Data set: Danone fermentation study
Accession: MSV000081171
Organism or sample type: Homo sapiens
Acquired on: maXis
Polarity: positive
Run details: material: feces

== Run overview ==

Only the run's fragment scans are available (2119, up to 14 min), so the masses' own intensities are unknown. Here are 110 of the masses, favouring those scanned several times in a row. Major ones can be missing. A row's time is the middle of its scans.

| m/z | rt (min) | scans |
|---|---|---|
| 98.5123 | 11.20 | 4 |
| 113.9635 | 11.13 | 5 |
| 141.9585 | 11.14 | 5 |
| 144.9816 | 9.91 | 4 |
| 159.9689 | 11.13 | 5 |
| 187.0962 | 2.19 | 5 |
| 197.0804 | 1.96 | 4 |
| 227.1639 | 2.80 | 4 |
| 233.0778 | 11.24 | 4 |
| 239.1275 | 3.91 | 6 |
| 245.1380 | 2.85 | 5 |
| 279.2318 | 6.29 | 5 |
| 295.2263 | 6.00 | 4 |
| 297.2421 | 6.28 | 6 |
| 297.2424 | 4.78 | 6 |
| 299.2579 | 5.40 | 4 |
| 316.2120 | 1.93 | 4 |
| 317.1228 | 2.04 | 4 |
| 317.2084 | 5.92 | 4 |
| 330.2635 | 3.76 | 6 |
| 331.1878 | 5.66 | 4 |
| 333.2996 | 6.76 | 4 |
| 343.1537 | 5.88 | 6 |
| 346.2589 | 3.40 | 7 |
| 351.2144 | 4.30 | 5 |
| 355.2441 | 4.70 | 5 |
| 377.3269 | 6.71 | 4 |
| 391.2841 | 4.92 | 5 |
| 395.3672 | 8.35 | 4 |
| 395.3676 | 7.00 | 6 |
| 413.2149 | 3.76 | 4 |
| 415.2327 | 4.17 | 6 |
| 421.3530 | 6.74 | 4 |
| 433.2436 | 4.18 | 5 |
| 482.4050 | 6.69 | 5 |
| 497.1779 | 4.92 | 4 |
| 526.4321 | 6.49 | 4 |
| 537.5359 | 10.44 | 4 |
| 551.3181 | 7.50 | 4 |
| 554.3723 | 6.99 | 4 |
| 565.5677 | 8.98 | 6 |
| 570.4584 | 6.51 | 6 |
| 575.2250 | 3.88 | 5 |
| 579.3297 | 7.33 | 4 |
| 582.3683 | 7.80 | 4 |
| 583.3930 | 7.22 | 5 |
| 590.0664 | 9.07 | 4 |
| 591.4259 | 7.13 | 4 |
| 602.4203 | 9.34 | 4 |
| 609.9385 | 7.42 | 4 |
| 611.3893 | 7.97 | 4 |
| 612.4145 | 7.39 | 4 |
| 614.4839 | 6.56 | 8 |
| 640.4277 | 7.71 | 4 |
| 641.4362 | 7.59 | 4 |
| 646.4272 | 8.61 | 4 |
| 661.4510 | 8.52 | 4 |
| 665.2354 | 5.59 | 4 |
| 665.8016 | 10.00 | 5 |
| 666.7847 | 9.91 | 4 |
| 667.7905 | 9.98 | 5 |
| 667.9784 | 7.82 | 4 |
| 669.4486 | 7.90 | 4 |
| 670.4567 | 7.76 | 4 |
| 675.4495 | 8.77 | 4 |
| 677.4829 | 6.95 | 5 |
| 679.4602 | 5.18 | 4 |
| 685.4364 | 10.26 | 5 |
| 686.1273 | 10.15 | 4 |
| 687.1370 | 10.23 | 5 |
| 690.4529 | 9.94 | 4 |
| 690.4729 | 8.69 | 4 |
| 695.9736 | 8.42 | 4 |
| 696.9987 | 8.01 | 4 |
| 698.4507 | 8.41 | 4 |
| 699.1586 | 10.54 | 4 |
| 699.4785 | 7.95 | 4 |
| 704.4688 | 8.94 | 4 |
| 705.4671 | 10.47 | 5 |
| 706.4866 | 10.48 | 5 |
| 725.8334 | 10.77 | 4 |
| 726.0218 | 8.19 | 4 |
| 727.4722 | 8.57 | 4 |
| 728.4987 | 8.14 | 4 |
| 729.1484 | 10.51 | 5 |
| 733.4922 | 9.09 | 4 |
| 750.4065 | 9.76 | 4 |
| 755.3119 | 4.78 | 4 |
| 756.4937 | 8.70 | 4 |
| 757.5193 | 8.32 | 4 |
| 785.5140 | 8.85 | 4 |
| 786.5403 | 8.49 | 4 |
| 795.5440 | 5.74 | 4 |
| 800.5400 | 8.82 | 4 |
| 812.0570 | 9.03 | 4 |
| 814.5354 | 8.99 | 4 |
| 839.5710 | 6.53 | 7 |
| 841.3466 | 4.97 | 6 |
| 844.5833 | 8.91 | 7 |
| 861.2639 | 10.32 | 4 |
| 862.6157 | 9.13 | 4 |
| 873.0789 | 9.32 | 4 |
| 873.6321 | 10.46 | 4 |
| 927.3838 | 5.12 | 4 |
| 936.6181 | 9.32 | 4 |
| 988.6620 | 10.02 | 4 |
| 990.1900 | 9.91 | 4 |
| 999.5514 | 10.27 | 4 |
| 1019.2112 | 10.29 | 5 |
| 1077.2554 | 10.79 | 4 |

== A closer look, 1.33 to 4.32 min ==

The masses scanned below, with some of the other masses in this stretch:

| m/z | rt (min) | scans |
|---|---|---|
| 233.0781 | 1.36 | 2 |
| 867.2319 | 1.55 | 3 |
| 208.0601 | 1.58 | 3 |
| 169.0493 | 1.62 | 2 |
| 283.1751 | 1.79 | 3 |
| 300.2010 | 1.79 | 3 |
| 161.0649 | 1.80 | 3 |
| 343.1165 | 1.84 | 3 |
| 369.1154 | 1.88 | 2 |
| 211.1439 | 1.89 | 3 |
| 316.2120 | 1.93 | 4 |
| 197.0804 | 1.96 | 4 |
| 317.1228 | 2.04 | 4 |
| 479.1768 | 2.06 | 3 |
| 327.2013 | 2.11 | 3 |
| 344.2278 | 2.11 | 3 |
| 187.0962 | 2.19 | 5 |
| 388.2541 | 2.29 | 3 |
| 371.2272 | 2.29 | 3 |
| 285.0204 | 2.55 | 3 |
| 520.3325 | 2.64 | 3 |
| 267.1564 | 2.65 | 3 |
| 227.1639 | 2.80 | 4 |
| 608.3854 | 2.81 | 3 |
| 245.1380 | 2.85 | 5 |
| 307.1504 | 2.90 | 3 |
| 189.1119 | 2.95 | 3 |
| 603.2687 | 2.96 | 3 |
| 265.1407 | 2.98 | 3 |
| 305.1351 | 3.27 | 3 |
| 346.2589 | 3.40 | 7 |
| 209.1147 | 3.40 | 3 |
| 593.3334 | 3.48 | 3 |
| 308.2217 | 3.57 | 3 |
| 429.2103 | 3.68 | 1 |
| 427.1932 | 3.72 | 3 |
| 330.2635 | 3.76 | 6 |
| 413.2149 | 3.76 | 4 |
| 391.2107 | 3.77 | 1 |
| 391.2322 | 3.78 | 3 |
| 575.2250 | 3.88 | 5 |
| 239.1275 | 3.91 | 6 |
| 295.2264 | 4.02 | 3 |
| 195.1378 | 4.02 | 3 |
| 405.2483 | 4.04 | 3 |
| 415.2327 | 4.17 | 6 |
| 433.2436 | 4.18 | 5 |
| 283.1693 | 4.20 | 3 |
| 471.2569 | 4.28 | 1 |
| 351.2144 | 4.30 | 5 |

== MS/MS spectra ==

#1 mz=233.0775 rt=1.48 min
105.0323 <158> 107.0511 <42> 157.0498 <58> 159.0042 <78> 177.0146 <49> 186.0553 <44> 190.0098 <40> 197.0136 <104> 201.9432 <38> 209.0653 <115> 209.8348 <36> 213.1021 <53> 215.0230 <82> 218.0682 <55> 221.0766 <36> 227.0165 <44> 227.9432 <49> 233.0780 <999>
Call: Ion formula probably C11H14NaO4+. This ion alone may not settle the call.

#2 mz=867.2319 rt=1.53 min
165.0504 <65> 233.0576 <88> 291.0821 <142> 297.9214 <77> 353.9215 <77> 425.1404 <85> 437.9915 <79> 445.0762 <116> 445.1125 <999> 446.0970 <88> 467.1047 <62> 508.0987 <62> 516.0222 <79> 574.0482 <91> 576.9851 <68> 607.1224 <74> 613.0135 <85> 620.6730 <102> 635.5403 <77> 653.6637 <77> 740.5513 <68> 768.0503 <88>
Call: Ion formula probably C40H44NaO20+.
Peak formulas, by exact mass: 233.0576: C14H10NaO2+; 291.0821: C13H16NaO6+; 425.1404: C18H26NaO10+; 445.0762: C21H17O11+

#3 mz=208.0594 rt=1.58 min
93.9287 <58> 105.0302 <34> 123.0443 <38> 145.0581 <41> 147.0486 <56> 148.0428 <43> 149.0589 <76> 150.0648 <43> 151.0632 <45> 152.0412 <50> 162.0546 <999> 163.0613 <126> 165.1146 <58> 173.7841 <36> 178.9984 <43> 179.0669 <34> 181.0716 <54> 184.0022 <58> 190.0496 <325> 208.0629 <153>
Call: Likely formula C10H9NO4 ([M+H]+, ion C10H10NO4+). This scan alone may not settle the call.
Peak formulas, by exact mass: 149.0589: C9H9O2+ (CHNO2 lost); 162.0546: C9H8NO2+ (CH2O2 lost); 190.0496: C10H8NO3+ (H2O lost)

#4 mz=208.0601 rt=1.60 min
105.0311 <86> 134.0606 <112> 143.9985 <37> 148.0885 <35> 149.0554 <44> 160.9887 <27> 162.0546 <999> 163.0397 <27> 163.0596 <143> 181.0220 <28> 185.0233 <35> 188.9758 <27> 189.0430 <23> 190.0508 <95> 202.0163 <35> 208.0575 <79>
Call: Likely formula C10H9NO4 ([M+H]+, ion C10H10NO4+). This scan alone may not settle the call.
Peak formulas, by exact mass: 134.0606: C8H8NO+ (C2H2O3 lost); 162.0546: C9H8NO2+ (CH2O2 lost)

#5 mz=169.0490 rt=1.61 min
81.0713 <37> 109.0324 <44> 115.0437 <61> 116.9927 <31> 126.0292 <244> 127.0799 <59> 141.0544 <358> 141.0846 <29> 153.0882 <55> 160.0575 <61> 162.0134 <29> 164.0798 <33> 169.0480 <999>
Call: [M+H]+ of C8H8O4; a weak lead is 2,6-Dimethoxyquinone, COC1=CC(=O)C=C(OC)C1=O or something close to it.

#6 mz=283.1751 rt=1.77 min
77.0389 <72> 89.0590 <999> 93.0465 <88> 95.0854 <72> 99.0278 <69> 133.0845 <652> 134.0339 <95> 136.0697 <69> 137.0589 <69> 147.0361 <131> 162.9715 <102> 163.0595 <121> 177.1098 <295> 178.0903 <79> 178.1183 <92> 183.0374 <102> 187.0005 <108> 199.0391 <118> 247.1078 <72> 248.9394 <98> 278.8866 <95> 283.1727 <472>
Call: [M+H]+ of C12H26O7; best candidate, uncertain: Hexaethylene glycol, OCCOCCOCCOCCOCCOCCO.

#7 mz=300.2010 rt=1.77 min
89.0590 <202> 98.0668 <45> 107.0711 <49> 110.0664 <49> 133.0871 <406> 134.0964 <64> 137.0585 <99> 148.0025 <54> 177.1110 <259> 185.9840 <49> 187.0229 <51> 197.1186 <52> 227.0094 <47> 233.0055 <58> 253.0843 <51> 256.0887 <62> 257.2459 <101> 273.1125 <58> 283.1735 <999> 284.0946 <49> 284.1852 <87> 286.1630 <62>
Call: Comes out with scan 6, and the two masses fit one molecule, C12H26O7, as [M+H]+ there and [M+NH4]+ here. [M+NH4]+ of C12H26O7; best candidate, uncertain: Hexaethylene glycol, OCCOCCOCCOCCOCCOCCO. This scan alone may not settle the call.
Possible structures for C12H26O7 [M+NH4]+ (probability): Hexaethylene glycol, OCCOCCOCCOCCOCCOCCO, p=0.54; none of these, p=0.46
Peak formulas, by exact mass: 89.0590: C4H9O2+; 107.0711: C4H11O3+ (C8H19NO4 lost); 283.1735: C12H27O7+ (NH3 lost)

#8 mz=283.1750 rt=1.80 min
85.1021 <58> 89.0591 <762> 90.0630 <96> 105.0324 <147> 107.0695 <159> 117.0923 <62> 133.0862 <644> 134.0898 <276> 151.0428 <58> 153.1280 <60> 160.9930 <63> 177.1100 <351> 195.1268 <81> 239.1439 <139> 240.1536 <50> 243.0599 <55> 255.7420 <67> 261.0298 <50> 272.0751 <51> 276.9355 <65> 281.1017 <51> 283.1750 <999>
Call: [M+H]+ of C12H26O7; best candidate, uncertain: Hexaethylene glycol, OCCOCCOCCOCCOCCOCCO. This scan alone may not settle the call.
Possible structures for C12H26O7 [M+H]+ (probability): Hexaethylene glycol, OCCOCCOCCOCCOCCOCCO, p=0.52; none of these, p=0.48
Peak formulas, by exact mass: 85.1021: C6H13+ (C6H14O7 lost); 89.0591: C4H9O2+ (C8H18O5 lost); 105.0324: C7H5O+; 107.0695: C4H11O3+ (C8H16O4 lost); 133.0862: C6H13O3+ (C6H14O4 lost); 153.1280: C10H17O+; 283.1750: C12H27O7+ precursor

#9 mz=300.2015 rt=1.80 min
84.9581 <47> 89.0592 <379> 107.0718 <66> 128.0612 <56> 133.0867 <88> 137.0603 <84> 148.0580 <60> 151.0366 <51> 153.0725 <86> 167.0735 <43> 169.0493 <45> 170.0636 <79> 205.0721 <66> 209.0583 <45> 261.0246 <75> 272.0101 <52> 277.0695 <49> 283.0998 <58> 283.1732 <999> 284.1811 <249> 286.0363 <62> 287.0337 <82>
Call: Elutes with scan 6, and together they fit one molecule, C12H26O7, as [M+H]+ there and [M+NH4]+ here. [M+NH4]+ of C12H26O7; best candidate, uncertain: Hexaethylene glycol, OCCOCCOCCOCCOCCOCCO. This scan alone may not settle the call.
Possible structures for C12H26O7 [M+NH4]+ (probability): Hexaethylene glycol, OCCOCCOCCOCCOCCOCCO, p=0.54; none of these, p=0.46
Peak formulas, by exact mass: 89.0592: C4H9O2+; 133.0867: C6H13O3+; 137.0603: C8H9O2+; 283.1732: C12H27O7+ (NH3 lost)

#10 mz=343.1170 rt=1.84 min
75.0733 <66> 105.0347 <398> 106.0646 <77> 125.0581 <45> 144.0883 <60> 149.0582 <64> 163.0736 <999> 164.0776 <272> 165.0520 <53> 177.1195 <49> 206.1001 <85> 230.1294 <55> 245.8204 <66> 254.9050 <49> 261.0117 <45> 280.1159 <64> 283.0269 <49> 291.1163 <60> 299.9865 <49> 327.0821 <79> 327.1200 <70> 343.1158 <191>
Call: Ion formula probably C19H19O6+. This scan alone may not settle the call. Much of the strong signal is not assigned to this ion.

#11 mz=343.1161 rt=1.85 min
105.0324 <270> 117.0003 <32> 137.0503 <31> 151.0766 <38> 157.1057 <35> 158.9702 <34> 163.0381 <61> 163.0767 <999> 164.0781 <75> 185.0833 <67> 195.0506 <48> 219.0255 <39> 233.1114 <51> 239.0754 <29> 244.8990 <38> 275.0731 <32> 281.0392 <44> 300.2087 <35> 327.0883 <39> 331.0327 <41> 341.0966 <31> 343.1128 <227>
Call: Ion formula probably C19H19O6+. This scan alone may not settle the call.

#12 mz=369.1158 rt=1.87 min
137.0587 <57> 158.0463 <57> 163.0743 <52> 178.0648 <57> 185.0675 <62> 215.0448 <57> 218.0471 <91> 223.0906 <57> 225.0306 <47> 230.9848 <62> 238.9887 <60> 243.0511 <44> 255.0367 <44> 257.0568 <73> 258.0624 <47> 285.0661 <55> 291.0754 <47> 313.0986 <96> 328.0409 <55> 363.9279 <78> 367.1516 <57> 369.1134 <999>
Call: Ion formula C15H22NaO9+; adduct and structure open. This ion alone may not settle the call.

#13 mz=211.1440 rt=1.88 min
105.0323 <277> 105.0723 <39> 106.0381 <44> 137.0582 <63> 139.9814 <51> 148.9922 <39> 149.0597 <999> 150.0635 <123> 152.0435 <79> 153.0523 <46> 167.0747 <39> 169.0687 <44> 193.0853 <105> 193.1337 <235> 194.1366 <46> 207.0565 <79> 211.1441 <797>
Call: Ion formula C11H19N2O2+; adduct and structure open. This scan alone may not settle the call.

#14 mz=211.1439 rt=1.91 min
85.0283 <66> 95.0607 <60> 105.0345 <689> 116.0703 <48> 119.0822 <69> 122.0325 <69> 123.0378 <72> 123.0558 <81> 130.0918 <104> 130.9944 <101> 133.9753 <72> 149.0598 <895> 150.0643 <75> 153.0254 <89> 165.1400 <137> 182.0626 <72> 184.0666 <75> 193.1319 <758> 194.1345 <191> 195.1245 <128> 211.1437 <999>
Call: Ion formula C11H19N2O2+; adduct and structure open. This scan alone may not settle the call.

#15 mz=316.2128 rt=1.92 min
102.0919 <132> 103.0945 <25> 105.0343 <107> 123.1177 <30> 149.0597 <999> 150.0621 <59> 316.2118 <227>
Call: Likely formula C16H29NO5 ([M+H]+, ion C16H30NO5+). This scan alone may not settle the call.
Possible structures for C16H29NO5 [M+H]+ (probability): COC(=O)CCC(=O)OCCN1C(C)(C)CC(O)CC1(C)C, p=0.15; COC(=O)CCC(=O)OC1CC(C)(C)N(CCO)C(C)(C)C1 (in silico), p=0.04; none of these, p=0.81
Peak formulas, by exact mass: 102.0919: C5H12NO+; 105.0343: C7H5O+; 149.0597: C9H9O2+; 316.2118: C16H30NO5+ precursor

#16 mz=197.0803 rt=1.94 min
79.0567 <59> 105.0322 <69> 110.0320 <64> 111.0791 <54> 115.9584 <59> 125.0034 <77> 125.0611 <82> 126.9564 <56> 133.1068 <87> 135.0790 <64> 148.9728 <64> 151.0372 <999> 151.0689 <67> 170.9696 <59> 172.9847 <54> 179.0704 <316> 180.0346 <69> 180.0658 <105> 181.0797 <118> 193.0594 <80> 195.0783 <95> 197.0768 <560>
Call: Neutral losses: H2O to 179.0704, C2H6O to 151.0372. No confident formula. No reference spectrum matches.

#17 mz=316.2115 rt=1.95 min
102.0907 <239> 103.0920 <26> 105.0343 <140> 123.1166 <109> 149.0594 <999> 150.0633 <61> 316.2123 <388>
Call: Likely formula C16H29NO5 ([M+H]+, ion C16H30NO5+). This scan alone may not settle the call.
Possible structures for C16H29NO5 [M+H]+ (probability): COC(=O)CCC(=O)OCCN1C(C)(C)CC(O)CC1(C)C, p=0.17; COC(=O)CCC(=O)OC1CC(C)(C)N(CCO)C(C)(C)C1 (in silico), p=0.04; none of these, p=0.79
Peak formulas, by exact mass: 102.0907: C5H12NO+; 105.0343: C7H5O+; 123.1166: C9H15+ (C7H15NO5 lost); 149.0594: C9H9O2+; 316.2123: C16H30NO5+ precursor

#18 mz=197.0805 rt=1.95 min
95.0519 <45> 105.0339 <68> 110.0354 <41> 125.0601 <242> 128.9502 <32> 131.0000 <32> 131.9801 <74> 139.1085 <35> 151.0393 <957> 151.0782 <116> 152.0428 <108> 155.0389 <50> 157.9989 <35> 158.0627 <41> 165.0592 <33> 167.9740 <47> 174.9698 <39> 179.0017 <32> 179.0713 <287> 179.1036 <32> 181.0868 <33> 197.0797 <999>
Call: Likely formula C10H12O4 ([M+H]+, ion C10H13O4+). This scan alone may not settle the call.
Possible structures for C10H12O4 [M+H]+ (probability): beta-Hydroxypropiovanillone, COc1cc(C(=O)CCO)ccc1O, p=0.31; Ethyl vanillate, CCOC(=O)c1ccc(O)c(OC)c1, p=0.07; 2,4'-dihydroxy-3'-methoxypropiophenone, COc1cc(C(=O)C(C)O)ccc1O, p=0.03; none of these, p=0.59
Peak formulas, by exact mass: 105.0339: C7H5O+ (C3H8O3 lost); 125.0601: C7H9O2+ (C3H4O2 lost); 151.0393: C8H7O3+ (C2H6O lost); 197.0797: C10H13O4+ precursor

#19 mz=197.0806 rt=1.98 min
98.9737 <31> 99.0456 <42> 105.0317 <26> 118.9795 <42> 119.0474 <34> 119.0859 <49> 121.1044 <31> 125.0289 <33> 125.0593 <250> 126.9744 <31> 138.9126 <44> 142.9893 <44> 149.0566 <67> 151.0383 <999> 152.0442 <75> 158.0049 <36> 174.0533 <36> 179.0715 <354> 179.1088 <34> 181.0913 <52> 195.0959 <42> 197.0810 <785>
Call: Likely formula C10H12O4 ([M+H]+, ion C10H13O4+). This scan alone may not settle the call.
Possible structures for C10H12O4 [M+H]+ (probability): beta-Hydroxypropiovanillone, COc1cc(C(=O)CCO)ccc1O, p=0.31; Ethyl vanillate, CCOC(=O)c1ccc(O)c(OC)c1, p=0.07; 2,4'-dihydroxy-3'-methoxypropiophenone, COc1cc(C(=O)C(C)O)ccc1O, p=0.03; none of these, p=0.59
Peak formulas, by exact mass: 119.0859: C9H11+ (CH2O4 lost); 125.0593: C7H9O2+ (C3H4O2 lost); 151.0383: C8H7O3+ (C2H6O lost); 197.0810: C10H13O4+ precursor

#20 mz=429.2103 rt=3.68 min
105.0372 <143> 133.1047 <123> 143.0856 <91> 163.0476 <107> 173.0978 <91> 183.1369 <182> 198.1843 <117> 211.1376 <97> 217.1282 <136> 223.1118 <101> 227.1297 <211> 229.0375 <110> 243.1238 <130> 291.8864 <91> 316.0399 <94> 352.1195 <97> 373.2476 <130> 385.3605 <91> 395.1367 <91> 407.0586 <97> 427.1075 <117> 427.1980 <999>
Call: Fragments with one fitting formula: 143.0856 C11H11+. No confident formula. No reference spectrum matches.

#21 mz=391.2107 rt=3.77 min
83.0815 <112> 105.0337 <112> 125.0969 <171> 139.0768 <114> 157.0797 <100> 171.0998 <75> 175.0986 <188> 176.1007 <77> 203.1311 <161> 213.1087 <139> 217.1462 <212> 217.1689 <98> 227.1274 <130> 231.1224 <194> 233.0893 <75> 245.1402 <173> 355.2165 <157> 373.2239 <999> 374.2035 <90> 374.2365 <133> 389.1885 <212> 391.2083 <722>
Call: Fragments with one fitting formula: 125.0969 C8H13O+. No confident formula. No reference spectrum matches.

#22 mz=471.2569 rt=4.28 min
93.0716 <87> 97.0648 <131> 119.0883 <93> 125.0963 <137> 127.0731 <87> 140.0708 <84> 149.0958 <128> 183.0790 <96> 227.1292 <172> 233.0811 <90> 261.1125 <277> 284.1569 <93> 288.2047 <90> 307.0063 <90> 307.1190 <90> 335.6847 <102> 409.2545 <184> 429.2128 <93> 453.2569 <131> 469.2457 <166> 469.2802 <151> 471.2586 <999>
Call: Fragments with one fitting formula: 140.0708 C7H10NO2+, 125.0963 C8H13O+, 97.0648 C6H9O+. No confident formula. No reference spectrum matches.

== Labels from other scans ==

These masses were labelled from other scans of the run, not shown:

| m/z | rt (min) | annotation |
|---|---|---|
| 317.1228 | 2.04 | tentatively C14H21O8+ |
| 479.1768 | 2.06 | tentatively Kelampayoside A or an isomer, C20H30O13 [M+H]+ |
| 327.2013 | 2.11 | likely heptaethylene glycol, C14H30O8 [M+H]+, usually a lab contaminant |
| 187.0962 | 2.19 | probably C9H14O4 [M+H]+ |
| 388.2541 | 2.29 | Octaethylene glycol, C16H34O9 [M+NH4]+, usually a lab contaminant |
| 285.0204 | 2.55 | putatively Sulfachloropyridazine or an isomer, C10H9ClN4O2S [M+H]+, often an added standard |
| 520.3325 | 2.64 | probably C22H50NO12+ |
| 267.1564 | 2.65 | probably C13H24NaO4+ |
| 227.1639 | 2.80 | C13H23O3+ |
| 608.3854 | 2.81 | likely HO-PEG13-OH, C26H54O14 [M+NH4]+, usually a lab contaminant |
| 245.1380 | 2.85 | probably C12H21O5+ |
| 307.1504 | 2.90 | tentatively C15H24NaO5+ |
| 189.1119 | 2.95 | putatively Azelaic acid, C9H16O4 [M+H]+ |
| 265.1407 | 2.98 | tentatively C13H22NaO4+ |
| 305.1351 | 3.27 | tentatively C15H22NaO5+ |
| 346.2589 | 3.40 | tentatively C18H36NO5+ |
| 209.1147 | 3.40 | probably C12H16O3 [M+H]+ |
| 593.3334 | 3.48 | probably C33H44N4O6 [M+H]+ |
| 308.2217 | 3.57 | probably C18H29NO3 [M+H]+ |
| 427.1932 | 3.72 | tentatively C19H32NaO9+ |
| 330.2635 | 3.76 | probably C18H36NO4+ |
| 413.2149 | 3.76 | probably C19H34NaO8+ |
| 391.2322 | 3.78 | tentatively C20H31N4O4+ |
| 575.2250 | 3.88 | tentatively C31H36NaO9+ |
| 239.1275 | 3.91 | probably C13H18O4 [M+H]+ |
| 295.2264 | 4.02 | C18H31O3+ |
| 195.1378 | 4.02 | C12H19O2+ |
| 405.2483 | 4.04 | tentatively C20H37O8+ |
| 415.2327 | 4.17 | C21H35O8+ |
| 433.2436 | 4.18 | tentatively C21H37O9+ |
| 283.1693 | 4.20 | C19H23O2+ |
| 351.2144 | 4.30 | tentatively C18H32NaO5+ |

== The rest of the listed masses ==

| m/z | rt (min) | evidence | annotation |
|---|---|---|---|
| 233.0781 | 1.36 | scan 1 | tentatively C11H14NaO4+ |
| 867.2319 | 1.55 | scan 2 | tentatively C40H44NaO20+ |
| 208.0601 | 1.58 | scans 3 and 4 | probably C10H9NO4 [M+H]+ |
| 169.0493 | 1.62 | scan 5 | tentatively 2,6-Dimethoxyquinone or an isomer, C8H8O4 [M+H]+ |
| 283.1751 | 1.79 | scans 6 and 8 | tentatively Hexaethylene glycol, C12H26O7 [M+H]+, usually a lab contaminant |
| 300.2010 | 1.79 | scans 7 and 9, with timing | probably [M+NH4]+ of the molecule that gives 283.1751 (tentatively Hexaethylene glycol), usually a lab contaminant |
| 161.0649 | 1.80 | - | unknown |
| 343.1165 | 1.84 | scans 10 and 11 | tentatively C19H19O6+ (the spectrum may be mixed) |
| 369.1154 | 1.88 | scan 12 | probably C15H22NaO9+ |
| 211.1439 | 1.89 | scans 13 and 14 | probably C11H19N2O2+ |
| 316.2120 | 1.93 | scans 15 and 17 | probably C16H29NO5 [M+H]+ |
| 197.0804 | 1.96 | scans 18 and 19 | probably C10H12O4 [M+H]+ |
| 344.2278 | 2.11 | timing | probably [M+NH4]+ of the molecule that gives 327.2013 (likely heptaethylene glycol), usually a lab contaminant |
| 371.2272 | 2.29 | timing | probably [M+H]+ of the molecule that gives 388.2541 (Octaethylene glycol), usually a lab contaminant |
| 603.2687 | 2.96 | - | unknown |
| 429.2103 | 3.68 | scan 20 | unknown |
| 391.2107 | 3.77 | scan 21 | unknown |
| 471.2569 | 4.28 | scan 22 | unknown |

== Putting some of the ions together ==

- At 1.79 min, 2 masses probably come from one molecule, tentatively Hexaethylene glycol (C12H26O7), usually a lab contaminant: 283.1751 [M+H]+ and 300.2010 [M+NH4]+.
- At 2.11 min, 2 masses probably come from one molecule, likely heptaethylene glycol (C14H30O8), usually a lab contaminant: 327.2013 [M+H]+ and 344.2278 [M+NH4]+.
- At 2.29 min, 2 masses probably come from one molecule, Octaethylene glycol (C16H34O9), usually a lab contaminant: 388.2541 [M+NH4]+ and 371.2272 [M+H]+.